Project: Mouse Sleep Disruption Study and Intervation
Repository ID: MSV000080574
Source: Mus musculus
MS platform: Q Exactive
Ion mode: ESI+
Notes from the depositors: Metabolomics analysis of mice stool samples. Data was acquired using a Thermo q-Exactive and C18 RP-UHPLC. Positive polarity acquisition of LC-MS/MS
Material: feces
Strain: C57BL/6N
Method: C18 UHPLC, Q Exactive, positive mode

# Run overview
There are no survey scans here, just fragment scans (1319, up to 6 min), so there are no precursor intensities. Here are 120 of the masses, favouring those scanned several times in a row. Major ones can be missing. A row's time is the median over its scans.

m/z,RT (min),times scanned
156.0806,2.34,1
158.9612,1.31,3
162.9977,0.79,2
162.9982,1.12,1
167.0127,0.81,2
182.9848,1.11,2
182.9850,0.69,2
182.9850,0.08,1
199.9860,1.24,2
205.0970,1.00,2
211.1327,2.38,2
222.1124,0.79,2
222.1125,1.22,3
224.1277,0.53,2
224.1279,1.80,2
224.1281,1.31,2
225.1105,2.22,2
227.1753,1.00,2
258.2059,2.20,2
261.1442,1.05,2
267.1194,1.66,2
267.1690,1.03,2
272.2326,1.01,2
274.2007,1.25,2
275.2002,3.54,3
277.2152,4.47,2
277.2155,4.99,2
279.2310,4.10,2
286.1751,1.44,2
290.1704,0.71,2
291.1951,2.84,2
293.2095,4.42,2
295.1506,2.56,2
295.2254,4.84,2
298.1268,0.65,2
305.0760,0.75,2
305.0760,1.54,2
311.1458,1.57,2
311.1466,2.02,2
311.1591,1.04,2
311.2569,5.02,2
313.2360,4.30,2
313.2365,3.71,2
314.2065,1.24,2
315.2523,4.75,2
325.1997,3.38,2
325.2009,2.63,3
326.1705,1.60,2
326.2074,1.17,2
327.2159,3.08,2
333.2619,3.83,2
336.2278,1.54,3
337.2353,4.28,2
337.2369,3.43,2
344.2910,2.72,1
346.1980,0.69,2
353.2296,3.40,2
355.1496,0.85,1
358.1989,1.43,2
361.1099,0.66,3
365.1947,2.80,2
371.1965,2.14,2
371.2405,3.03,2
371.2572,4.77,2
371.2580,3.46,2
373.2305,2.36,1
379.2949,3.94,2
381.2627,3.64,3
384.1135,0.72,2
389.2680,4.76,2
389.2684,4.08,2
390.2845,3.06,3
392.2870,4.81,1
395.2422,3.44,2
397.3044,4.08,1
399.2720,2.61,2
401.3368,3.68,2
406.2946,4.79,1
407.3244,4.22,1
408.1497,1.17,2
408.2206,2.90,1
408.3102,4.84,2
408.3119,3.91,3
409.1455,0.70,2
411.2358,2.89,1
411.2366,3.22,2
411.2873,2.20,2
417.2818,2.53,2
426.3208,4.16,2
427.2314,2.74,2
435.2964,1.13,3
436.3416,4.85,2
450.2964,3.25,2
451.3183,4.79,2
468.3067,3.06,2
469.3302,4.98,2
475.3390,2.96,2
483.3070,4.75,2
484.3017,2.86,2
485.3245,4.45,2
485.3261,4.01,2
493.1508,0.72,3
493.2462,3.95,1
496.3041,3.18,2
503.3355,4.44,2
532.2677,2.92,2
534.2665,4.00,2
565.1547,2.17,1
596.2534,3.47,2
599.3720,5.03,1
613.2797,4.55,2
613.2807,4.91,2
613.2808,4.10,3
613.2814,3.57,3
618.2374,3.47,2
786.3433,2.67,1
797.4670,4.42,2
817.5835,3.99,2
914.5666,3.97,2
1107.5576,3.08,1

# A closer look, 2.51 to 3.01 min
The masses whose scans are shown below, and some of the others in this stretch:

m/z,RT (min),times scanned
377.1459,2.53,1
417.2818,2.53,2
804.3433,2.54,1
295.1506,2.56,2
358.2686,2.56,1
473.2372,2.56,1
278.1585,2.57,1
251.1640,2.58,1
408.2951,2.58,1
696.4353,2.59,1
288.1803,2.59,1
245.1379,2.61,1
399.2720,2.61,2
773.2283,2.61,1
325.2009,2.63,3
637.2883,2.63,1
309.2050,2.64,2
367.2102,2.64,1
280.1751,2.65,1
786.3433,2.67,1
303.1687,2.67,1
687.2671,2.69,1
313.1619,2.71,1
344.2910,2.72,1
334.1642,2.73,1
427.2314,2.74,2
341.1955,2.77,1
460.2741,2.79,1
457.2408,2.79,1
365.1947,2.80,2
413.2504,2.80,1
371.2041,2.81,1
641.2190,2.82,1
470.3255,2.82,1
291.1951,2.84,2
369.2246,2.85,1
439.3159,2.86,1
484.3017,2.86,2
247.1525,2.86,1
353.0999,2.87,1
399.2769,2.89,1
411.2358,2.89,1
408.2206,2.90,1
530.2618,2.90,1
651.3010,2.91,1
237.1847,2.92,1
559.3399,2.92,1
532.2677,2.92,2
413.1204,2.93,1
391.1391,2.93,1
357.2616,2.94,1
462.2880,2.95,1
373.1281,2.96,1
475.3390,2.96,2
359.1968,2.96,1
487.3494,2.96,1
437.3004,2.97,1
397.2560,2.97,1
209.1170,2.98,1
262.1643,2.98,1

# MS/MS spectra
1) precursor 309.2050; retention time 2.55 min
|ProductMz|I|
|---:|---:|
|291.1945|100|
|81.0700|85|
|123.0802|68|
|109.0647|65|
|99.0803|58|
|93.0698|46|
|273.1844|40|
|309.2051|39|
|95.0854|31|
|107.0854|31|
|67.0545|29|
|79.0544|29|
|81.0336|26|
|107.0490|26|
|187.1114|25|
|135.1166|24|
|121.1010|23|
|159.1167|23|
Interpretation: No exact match. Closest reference: FA 18:3;O2 ([M+H-H2O]+ 293.2111), shifted by +15.9949 (+O). 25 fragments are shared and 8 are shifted. That gives C18H29O4+. The scaffold is a hypothesis.
Peak formulas, by exact mass: 67.0545: C5H7+; 79.0544: C6H7+; 81.0336: C5H5O+; 81.0700: C6H9+; 93.0698: C7H9+; 95.0854: C7H11+; 99.0803: C6H11O+; 107.0490: C7H7O+; 107.0854: C8H11+; 109.0647: C7H9O+; 123.0802: C8H11O+ loss of C10H18O3; 135.1166: C10H15+ loss of C8H14O4; 159.1167: C12H15+ loss of C6H14O4; 291.1945: C18H27O3+ loss of H2O; 309.2051: precursor

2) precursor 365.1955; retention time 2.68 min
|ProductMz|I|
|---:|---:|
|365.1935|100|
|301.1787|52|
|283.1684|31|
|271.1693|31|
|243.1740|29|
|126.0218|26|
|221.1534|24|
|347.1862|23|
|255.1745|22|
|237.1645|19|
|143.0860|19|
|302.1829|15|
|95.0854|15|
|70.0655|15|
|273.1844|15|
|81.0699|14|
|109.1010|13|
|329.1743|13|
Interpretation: Ion C20H29O6+; neutral C20H28O6, RDBE 7; structure open.
Peak formulas, by exact mass: 81.0699: C6H9+; 95.0854: C7H11+; 109.1010: C8H13+; 143.0860: C11H11+; 221.1534: C14H21O2+ loss of C6H8O4; 237.1645: C18H21+; 243.1740: C17H23O+ loss of C3H6O5; 255.1745: C18H23O+ loss of C2H6O5; 271.1693: C18H23O2+ loss of C2H6O4; 273.1844: C18H25O2+ loss of C2H4O4; 283.1684: C19H23O2+; 301.1787: C19H25O3+ loss of CH2O2 + H2O; 329.1743: C20H25O4+ loss of 2 H2O; 347.1862: C20H27O5+ loss of H2O; 365.1935: precursor

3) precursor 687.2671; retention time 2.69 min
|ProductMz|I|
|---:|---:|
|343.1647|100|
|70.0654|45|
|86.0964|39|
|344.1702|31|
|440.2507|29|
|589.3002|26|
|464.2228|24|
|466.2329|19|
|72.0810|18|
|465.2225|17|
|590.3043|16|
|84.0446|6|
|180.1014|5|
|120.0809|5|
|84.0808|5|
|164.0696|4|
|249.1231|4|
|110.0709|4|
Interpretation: By mass alone: 86.0964 C5H12N+, 84.0446 C4H6NO+, 72.0810 C4H10N+, 70.0654 C4H8N+. Commonly read as 86.0964 (leucine or isoleucine immonium), 70.0654 (proline immonium), though other structures fit.

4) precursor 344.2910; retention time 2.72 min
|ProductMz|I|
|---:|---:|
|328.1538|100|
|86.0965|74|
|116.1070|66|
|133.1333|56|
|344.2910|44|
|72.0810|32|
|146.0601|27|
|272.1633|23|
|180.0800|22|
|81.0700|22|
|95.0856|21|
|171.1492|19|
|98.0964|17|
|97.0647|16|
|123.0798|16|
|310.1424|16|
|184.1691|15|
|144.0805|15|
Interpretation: By mass alone: 144.0805 C10H10N+, 133.1333 C6H17N2O+, 98.0964 C6H12N+, 95.0856 C7H11+, 86.0965 C5H12N+, 81.0700 C6H9+, 72.0810 C4H10N+. Commonly read as 86.0965 (leucine or isoleucine immonium), though other structures fit.

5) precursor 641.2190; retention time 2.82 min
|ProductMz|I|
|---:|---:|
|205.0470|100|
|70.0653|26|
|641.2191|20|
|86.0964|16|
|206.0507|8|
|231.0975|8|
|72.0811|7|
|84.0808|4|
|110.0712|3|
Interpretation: By mass alone: 86.0964 C5H12N+, 72.0811 C4H10N+, 70.0653 C4H8N+. Commonly read as 86.0964 (leucine or isoleucine immonium), 70.0653 (proline immonium), though other structures fit.

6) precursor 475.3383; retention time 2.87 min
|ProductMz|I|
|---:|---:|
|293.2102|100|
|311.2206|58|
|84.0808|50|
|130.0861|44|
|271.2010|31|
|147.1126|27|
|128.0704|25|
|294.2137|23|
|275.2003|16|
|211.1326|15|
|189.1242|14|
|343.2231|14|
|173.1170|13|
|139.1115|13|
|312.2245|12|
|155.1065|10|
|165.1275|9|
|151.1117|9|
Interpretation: Tentative composition C24H47N2O7+.
Peak formulas, by exact mass: 84.0808: C5H10N+; 128.0704: C6H10NO2+; 130.0861: C6H12NO2+; 139.1115: C9H15O+; 147.1126: C6H15N2O2+; 151.1117: C10H15O+; 155.1065: C9H15O2+; 165.1275: C11H17O+; 173.1170: C9H17O3+; 189.1242: C8H17N2O3+; 211.1326: C12H19O3+; 271.2010: C14H27N2O3+; 311.2206: C18H31O4+ loss of C6H16N2O3; 343.2231: C17H31N2O5+ loss of C7H16O2

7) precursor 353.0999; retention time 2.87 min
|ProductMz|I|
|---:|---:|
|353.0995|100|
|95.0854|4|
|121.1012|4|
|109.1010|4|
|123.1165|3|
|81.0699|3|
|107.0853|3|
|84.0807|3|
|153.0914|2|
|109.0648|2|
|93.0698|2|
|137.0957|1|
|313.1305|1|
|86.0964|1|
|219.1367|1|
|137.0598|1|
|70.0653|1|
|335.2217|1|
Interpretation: By mass alone: 123.1165 C9H15+, 109.1010 C8H13+, 107.0853 C8H11+, 95.0854 C7H11+, 93.0698 C7H9+, 86.0964 C5H12N+, 84.0807 C5H10N+, 81.0699 C6H9+, 70.0653 C4H8N+. Commonly read as 86.0964 (leucine or isoleucine immonium), 84.0807 (lysine or pipecolate immonium), 70.0653 (proline immonium), though other structures fit. Tentative formulas, best first: C12H21N2O8S+, score 0.10.

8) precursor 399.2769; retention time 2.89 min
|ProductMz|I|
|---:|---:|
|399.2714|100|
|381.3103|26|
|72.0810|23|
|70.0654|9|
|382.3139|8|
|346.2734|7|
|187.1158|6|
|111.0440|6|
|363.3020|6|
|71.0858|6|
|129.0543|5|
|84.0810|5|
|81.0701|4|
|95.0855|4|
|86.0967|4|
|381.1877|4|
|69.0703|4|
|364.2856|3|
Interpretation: Mass differences fit HCl to 363.3020. By mass alone: 95.0855 C7H11+, 86.0967 C5H12N+, 84.0810 C5H10N+, 81.0701 C6H9+, 72.0810 C4H10N+, 71.0858 C5H11+, 70.0654 C4H8N+, 69.0703 C5H9+. Commonly read as 86.0967 (leucine or isoleucine immonium), 84.0810 (lysine or pipecolate immonium), 70.0654 (proline immonium), though other structures fit.

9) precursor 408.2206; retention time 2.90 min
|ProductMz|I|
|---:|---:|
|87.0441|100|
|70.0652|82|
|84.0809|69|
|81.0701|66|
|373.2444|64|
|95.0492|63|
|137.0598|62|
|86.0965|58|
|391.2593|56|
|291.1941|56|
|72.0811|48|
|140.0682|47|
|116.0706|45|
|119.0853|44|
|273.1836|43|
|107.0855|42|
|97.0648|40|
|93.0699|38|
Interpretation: Tentative composition C16H35NNaO9+. Another ion of the same compound would help confirm this.
Peak formulas, by exact mass: 70.0652: C4H8N+; 72.0811: C4H10N+; 81.0701: C6H9+; 84.0809: C5H10N+; 86.0965: C5H12N+; 87.0441: C4H7O2+; 93.0699: C7H9+; 95.0492: C6H7O+; 97.0648: C6H9O+; 107.0855: C8H11+; 116.0706: C5H10NO2+; 119.0853: C9H11+; 137.0598: C8H9O2+; 140.0682: C5H11NNaO2+

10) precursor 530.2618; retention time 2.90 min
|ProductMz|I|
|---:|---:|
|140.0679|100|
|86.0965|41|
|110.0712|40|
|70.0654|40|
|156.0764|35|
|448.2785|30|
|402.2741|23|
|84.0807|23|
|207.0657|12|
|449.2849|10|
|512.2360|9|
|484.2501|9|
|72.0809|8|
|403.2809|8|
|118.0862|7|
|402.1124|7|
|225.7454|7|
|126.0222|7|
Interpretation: By mass alone: 118.0862 C5H12NO2+, 86.0965 C5H12N+, 84.0807 C5H10N+, 72.0809 C4H10N+, 70.0654 C4H8N+. Commonly read as 86.0965 (leucine or isoleucine immonium), 84.0807 (lysine or pipecolate immonium), 70.0654 (proline immonium), though other structures fit.

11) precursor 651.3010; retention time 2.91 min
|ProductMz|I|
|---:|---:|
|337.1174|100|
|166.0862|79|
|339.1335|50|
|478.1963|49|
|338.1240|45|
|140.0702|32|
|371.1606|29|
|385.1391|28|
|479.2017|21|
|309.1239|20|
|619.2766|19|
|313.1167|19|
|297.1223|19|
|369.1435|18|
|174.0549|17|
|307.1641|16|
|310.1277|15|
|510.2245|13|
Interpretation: Likely formula C34H42N4O9 ([M+H]+, ion C34H43N4O9+).
Peak formulas, by exact mass: 140.0702: C7H10NO2+; 166.0862: C9H12NO2+; 174.0549: C10H8NO2+; 297.1223: C17H17N2O3+; 307.1641: C16H23N2O4+; 309.1239: C18H17N2O3+; 310.1277: C15H20NO6+; 313.1167: C17H17N2O4+; 337.1174: C19H17N2O4+; 338.1240: C16H20NO7+; 339.1335: C19H19N2O4+; 369.1435: C20H21N2O5+; 371.1606: C20H23N2O5+; 385.1391: C20H21N2O6+; 478.1963: C26H28N3O6+ loss of C8H15NO3; 619.2766: C33H39N4O8+ loss of CH4O

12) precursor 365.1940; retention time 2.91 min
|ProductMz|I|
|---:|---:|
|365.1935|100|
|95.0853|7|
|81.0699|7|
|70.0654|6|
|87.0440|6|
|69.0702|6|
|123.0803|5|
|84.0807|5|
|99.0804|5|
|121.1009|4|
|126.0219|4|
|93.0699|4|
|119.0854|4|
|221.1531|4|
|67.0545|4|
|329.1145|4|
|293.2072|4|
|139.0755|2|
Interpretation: By mass alone: 119.0854 C9H11+, 95.0853 C7H11+, 93.0699 C7H9+, 87.0440 C4H7O2+, 84.0807 C5H10N+, 81.0699 C6H9+, 70.0654 C4H8N+, 69.0702 C5H9+, 67.0545 C5H7+. Commonly read as 84.0807 (lysine or pipecolate immonium), 70.0654 (proline immonium), though other structures fit.

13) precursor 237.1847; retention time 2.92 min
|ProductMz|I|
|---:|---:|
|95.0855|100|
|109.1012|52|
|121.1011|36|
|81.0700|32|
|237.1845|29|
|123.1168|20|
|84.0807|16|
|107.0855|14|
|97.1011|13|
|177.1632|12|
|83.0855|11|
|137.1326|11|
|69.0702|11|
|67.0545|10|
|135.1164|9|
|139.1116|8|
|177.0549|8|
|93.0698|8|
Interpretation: Mass differences fit C2H4O2 to 177.1632. By mass alone: 137.1326 C10H17+, 135.1164 C10H15+, 123.1168 C9H15+, 109.1012 C8H13+, 107.0855 C8H11+, 97.1011 C7H13+, 95.0855 C7H11+, 93.0698 C7H9+, 83.0855 C6H11+, 81.0700 C6H9+, 69.0702 C5H9+, 67.0545 C5H7+.

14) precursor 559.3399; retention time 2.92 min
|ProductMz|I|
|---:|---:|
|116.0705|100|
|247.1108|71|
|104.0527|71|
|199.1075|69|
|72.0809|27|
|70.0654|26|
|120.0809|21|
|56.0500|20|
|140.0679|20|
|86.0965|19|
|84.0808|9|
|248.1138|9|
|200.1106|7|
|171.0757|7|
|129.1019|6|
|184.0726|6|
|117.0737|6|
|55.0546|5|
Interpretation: By mass alone: 171.0757 C7H11N2O3+, 120.0809 C8H10N+, 116.0705 C5H10NO2+, 86.0965 C5H12N+, 84.0808 C5H10N+, 72.0809 C4H10N+, 70.0654 C4H8N+, 56.0500 C3H6N+, 55.0546 C4H7+. Commonly read as 120.0809 (phenylalanine immonium), 70.0654 (proline immonium), though other structures fit.

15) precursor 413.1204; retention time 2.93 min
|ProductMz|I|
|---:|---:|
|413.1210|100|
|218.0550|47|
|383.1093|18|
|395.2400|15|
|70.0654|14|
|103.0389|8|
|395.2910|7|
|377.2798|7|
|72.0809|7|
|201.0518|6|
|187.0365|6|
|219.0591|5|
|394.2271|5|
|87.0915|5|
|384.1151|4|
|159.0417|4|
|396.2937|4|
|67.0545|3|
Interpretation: Mass differences fit CH2O to 383.1093. By mass alone: 103.0389 C4H7O3+, 87.0915 C4H11N2+, 72.0809 C4H10N+, 70.0654 C4H8N+, 67.0545 C5H7+. Commonly read as 70.0654 (proline immonium), though other structures fit.

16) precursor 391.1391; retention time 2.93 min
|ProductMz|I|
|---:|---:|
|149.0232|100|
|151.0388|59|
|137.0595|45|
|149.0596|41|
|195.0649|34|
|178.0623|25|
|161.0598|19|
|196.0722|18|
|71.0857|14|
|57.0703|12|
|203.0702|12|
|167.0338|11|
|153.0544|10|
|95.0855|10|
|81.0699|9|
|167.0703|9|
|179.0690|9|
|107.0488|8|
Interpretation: Likely formula C20H22O8 ([M+H]+, ion C20H23O8+).
Peak formulas, by exact mass: 57.0703: C4H9+; 71.0857: C5H11+; 81.0699: C6H9+; 95.0855: C7H11+; 107.0488: C7H7O+; 137.0595: C8H9O2+; 149.0232: C8H5O3+; 149.0596: C9H9O2+; 151.0388: C8H7O3+; 153.0544: C8H9O3+; 161.0598: C10H9O2+; 167.0338: C8H7O4+; 167.0703: C9H11O3+; 178.0623: C10H10O3+•; 179.0690: C10H11O3+; 195.0649: C10H11O4+ loss of C10H12O4; 196.0722: C10H12O4+•; 203.0702: C12H11O3+ loss of C8H12O5

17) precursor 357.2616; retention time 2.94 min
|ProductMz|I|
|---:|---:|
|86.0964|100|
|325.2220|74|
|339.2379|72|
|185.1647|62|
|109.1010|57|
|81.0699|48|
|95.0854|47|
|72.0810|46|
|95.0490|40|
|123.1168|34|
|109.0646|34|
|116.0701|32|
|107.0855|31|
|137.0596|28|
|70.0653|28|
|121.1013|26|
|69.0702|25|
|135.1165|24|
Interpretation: By mass alone: 135.1165 C10H15+, 123.1168 C9H15+, 116.0701 C5H10NO2+, 109.1010 C8H13+, 107.0855 C8H11+, 95.0854 C7H11+, 86.0964 C5H12N+, 81.0699 C6H9+, 72.0810 C4H10N+, 70.0653 C4H8N+, 69.0702 C5H9+. Commonly read as 86.0964 (leucine or isoleucine immonium), 70.0653 (proline immonium), though other structures fit.

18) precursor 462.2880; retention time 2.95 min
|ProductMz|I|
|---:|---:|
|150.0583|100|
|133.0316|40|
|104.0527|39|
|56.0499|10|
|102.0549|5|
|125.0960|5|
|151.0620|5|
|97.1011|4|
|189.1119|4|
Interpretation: Tentative composition C23H44NO6S+.
Peak formulas, by exact mass: 56.0499: C3H6N+; 97.1011: C7H13+; 102.0549: C4H8NO2+; 104.0527: C4H10NS+; 125.0960: C8H13O+; 133.0316: C5H9O2S+; 150.0583: C5H12NO2S+; 189.1119: C9H17O4+

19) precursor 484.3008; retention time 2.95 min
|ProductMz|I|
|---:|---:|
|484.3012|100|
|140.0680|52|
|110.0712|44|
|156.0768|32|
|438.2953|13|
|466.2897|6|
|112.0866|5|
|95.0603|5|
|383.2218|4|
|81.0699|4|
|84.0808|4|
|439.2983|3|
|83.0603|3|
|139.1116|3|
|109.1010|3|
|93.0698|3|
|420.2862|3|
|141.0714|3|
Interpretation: Likely formula C24H41N3O7 ([M+H]+, ion C24H42N3O7+). This scan alone may not settle the call.
Peak formulas, by exact mass: 81.0699: C6H9+; 83.0603: C4H7N2+; 84.0808: C5H10N+; 93.0698: C7H9+; 95.0603: C5H7N2+; 109.1010: C8H13+; 110.0712: C5H8N3+; 112.0866: C5H10N3+; 139.1116: C9H15O+; 156.0768: C6H10N3O2+; 420.2862: C23H38N3O4+ loss of CH2O2 + H2O; 438.2953: C23H40N3O5+ loss of CH2O2; 466.2897: C24H40N3O6+ loss of H2O; 484.3012: precursor

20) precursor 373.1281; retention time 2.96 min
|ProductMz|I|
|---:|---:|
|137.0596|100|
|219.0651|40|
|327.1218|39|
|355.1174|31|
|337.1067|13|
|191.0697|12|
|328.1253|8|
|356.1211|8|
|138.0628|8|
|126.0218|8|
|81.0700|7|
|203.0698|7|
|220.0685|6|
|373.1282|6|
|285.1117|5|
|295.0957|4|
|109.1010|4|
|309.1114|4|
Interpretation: Likely formula C20H20O7 ([M+H]+, ion C20H21O7+).
Peak formulas, by exact mass: 81.0700: C6H9+; 109.1010: C8H13+; 137.0596: C8H9O2+; 191.0697: C11H11O3+ loss of C9H10O4; 203.0698: C12H11O3+ loss of C8H10O4; 219.0651: C12H11O4+ loss of C8H10O3; 285.1117: C17H17O4+ loss of C3H4O3; 295.0957: C18H15O4+ loss of C2H6O3; 309.1114: C19H17O4+ loss of CH2O2 + H2O; 327.1218: C19H19O5+ loss of CH2O2; 337.1067: C20H17O5+ loss of 2 H2O; 355.1174: C20H19O6+ loss of H2O; 373.1282: precursor

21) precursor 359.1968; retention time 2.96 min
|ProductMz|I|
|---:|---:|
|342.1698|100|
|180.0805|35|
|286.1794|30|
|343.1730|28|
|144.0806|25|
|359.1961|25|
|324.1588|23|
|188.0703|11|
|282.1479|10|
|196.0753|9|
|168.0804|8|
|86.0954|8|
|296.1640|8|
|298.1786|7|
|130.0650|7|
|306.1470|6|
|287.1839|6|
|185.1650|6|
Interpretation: Likely formula C20H26N2O4 ([M+H]+, ion C20H27N2O4+).
Chance of each structure for C20H26N2O4 [M+H]+: 17% O=C(O)CCCCCCCC1NC(C(=O)O)Cc2c1[nH]c1ccccc21 (in silico); 83% none of these
Peak formulas, by exact mass: 86.0954: C5H12N+; 130.0650: C9H8N+; 144.0806: C10H10N+; 168.0804: C12H10N+ loss of C8H17NO4; 180.0805: C13H10N+ loss of C7H17NO4; 185.1650: C10H21N2O+ loss of C10H6O3; 188.0703: C11H10NO2+ loss of C9H17NO2; 196.0753: C13H10NO+ loss of C7H17NO3; 282.1479: C18H20NO2+ loss of C2H7NO2; 286.1794: C18H24NO2+ loss of C2H3NO2; 296.1640: C19H22NO2+ loss of CH5NO2; 298.1786: C19H24NO2+ loss of CH3NO2; 306.1470: C20H20NO2+ loss of 2 H2O + NH3; 324.1588: C20H22NO3+ loss of H2O + NH3; 342.1698: C20H24NO4+ loss of NH3; 359.1961: precursor

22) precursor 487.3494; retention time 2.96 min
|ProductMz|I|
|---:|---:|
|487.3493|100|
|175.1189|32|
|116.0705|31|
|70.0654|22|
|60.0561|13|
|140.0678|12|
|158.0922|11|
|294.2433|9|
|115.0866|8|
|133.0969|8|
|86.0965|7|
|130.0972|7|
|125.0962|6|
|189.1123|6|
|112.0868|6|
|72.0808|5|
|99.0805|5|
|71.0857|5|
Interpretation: Tentative composition C27H48N2NaO4+. Another ion of the same compound would help confirm this.
Peak formulas, by exact mass: 70.0654: C4H8N+; 71.0857: C5H11+; 72.0808: C4H10N+; 86.0965: C5H12N+; 99.0805: C6H11O+; 115.0866: C5H11N2O+; 116.0705: C5H10NO2+; 125.0962: C8H13O+; 133.0969: C5H13N2O2+; 140.0678: C5H11NNaO2+; 189.1123: C9H17O4+; 294.2433: C18H32NO2+ loss of C9H16NNaO2; 487.3493: precursor

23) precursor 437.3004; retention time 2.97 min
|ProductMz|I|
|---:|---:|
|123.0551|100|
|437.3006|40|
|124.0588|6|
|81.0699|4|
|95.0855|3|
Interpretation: Tentative formulas, best first: C24H41N2O5+, score 0.78.

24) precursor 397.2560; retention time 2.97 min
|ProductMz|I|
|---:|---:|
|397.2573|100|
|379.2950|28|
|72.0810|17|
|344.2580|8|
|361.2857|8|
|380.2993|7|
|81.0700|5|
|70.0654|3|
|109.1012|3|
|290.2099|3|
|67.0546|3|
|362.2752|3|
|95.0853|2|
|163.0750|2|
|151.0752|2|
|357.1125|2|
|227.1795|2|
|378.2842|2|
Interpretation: By mass alone: 109.1012 C8H13+, 95.0853 C7H11+, 81.0700 C6H9+, 72.0810 C4H10N+, 70.0654 C4H8N+, 67.0546 C5H7+.

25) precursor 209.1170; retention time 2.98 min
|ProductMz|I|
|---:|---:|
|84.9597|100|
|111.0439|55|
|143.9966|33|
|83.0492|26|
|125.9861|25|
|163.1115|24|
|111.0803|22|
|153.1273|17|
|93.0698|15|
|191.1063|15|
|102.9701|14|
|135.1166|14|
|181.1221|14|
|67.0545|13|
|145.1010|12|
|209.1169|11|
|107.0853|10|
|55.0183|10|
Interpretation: Composition C12H17O3+; not identified further. May be an in-source fragment.
Peak formulas, by exact mass: 55.0183: C3H3O+ loss of C9H14O2; 67.0545: C5H7+ loss of C7H10O3; 83.0492: C5H7O+ loss of C7H10O2; 93.0698: C7H9+ loss of C5H8O3; 107.0853: C8H11+ loss of C4H6O3; 111.0439: C6H7O2+ loss of C6H10O; 111.0803: C7H11O+ loss of C5H6O2; 135.1166: C10H15+ loss of C2H2O3; 145.1010: C11H13+ loss of CH2O2 + H2O; 153.1273: C10H17O+ loss of C2O2; 163.1115: C11H15O+ loss of CH2O2; 181.1221: C11H17O2+ loss of CO; 191.1063: C12H15O2+ loss of H2O; 209.1169: precursor

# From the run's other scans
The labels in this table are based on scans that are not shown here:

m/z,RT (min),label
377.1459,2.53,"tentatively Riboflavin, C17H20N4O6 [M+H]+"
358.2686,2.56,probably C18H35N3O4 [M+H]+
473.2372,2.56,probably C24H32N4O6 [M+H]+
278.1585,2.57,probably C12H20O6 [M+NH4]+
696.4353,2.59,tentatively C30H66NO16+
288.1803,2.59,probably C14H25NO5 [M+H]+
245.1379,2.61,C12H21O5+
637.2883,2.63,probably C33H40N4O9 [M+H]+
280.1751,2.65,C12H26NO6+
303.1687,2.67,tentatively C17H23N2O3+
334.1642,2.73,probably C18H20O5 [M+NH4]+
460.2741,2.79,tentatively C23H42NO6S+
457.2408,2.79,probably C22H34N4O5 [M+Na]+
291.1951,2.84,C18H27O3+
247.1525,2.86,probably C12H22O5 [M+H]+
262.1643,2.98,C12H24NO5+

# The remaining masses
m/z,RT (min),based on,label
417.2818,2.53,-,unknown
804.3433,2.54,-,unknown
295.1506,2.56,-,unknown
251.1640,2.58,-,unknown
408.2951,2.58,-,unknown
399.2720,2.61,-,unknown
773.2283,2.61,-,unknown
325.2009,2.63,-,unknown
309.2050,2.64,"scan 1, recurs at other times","C18H29O4+ (perhaps background, or a peak's tail)"
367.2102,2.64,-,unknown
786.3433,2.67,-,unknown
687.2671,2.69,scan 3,unknown
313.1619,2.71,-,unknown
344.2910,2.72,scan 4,unknown
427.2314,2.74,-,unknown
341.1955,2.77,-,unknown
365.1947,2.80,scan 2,C20H29O6+
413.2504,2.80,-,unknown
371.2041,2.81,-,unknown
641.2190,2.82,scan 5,unknown
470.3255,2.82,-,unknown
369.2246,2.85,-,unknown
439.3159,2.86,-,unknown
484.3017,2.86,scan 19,probably C24H41N3O7 [M+H]+
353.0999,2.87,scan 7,unknown
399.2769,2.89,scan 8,unknown
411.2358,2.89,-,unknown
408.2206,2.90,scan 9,tentatively C16H35NNaO9+
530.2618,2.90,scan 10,unknown
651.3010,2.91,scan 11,probably C34H42N4O9 [M+H]+
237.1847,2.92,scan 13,unknown
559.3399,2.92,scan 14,unknown
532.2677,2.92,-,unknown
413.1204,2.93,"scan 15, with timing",probably [M+Na]+ of the molecule that gives 391.1391 (C20H22O8)
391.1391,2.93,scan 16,probably C20H22O8 [M+H]+
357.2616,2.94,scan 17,unknown
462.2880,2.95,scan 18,tentatively C23H44NO6S+
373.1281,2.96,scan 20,probably C20H20O7 [M+H]+
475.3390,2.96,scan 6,tentatively C24H47N2O7+
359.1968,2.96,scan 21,probably C20H26N2O4 [M+H]+
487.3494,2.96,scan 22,tentatively C27H48N2NaO4+
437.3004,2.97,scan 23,unknown
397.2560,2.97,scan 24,unknown
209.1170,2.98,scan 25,C12H17O3+

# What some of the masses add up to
- At 2.93 min, 2 masses probably come from one molecule, C20H22O8: 391.1391 [M+H]+ and 413.1204 [M+Na]+.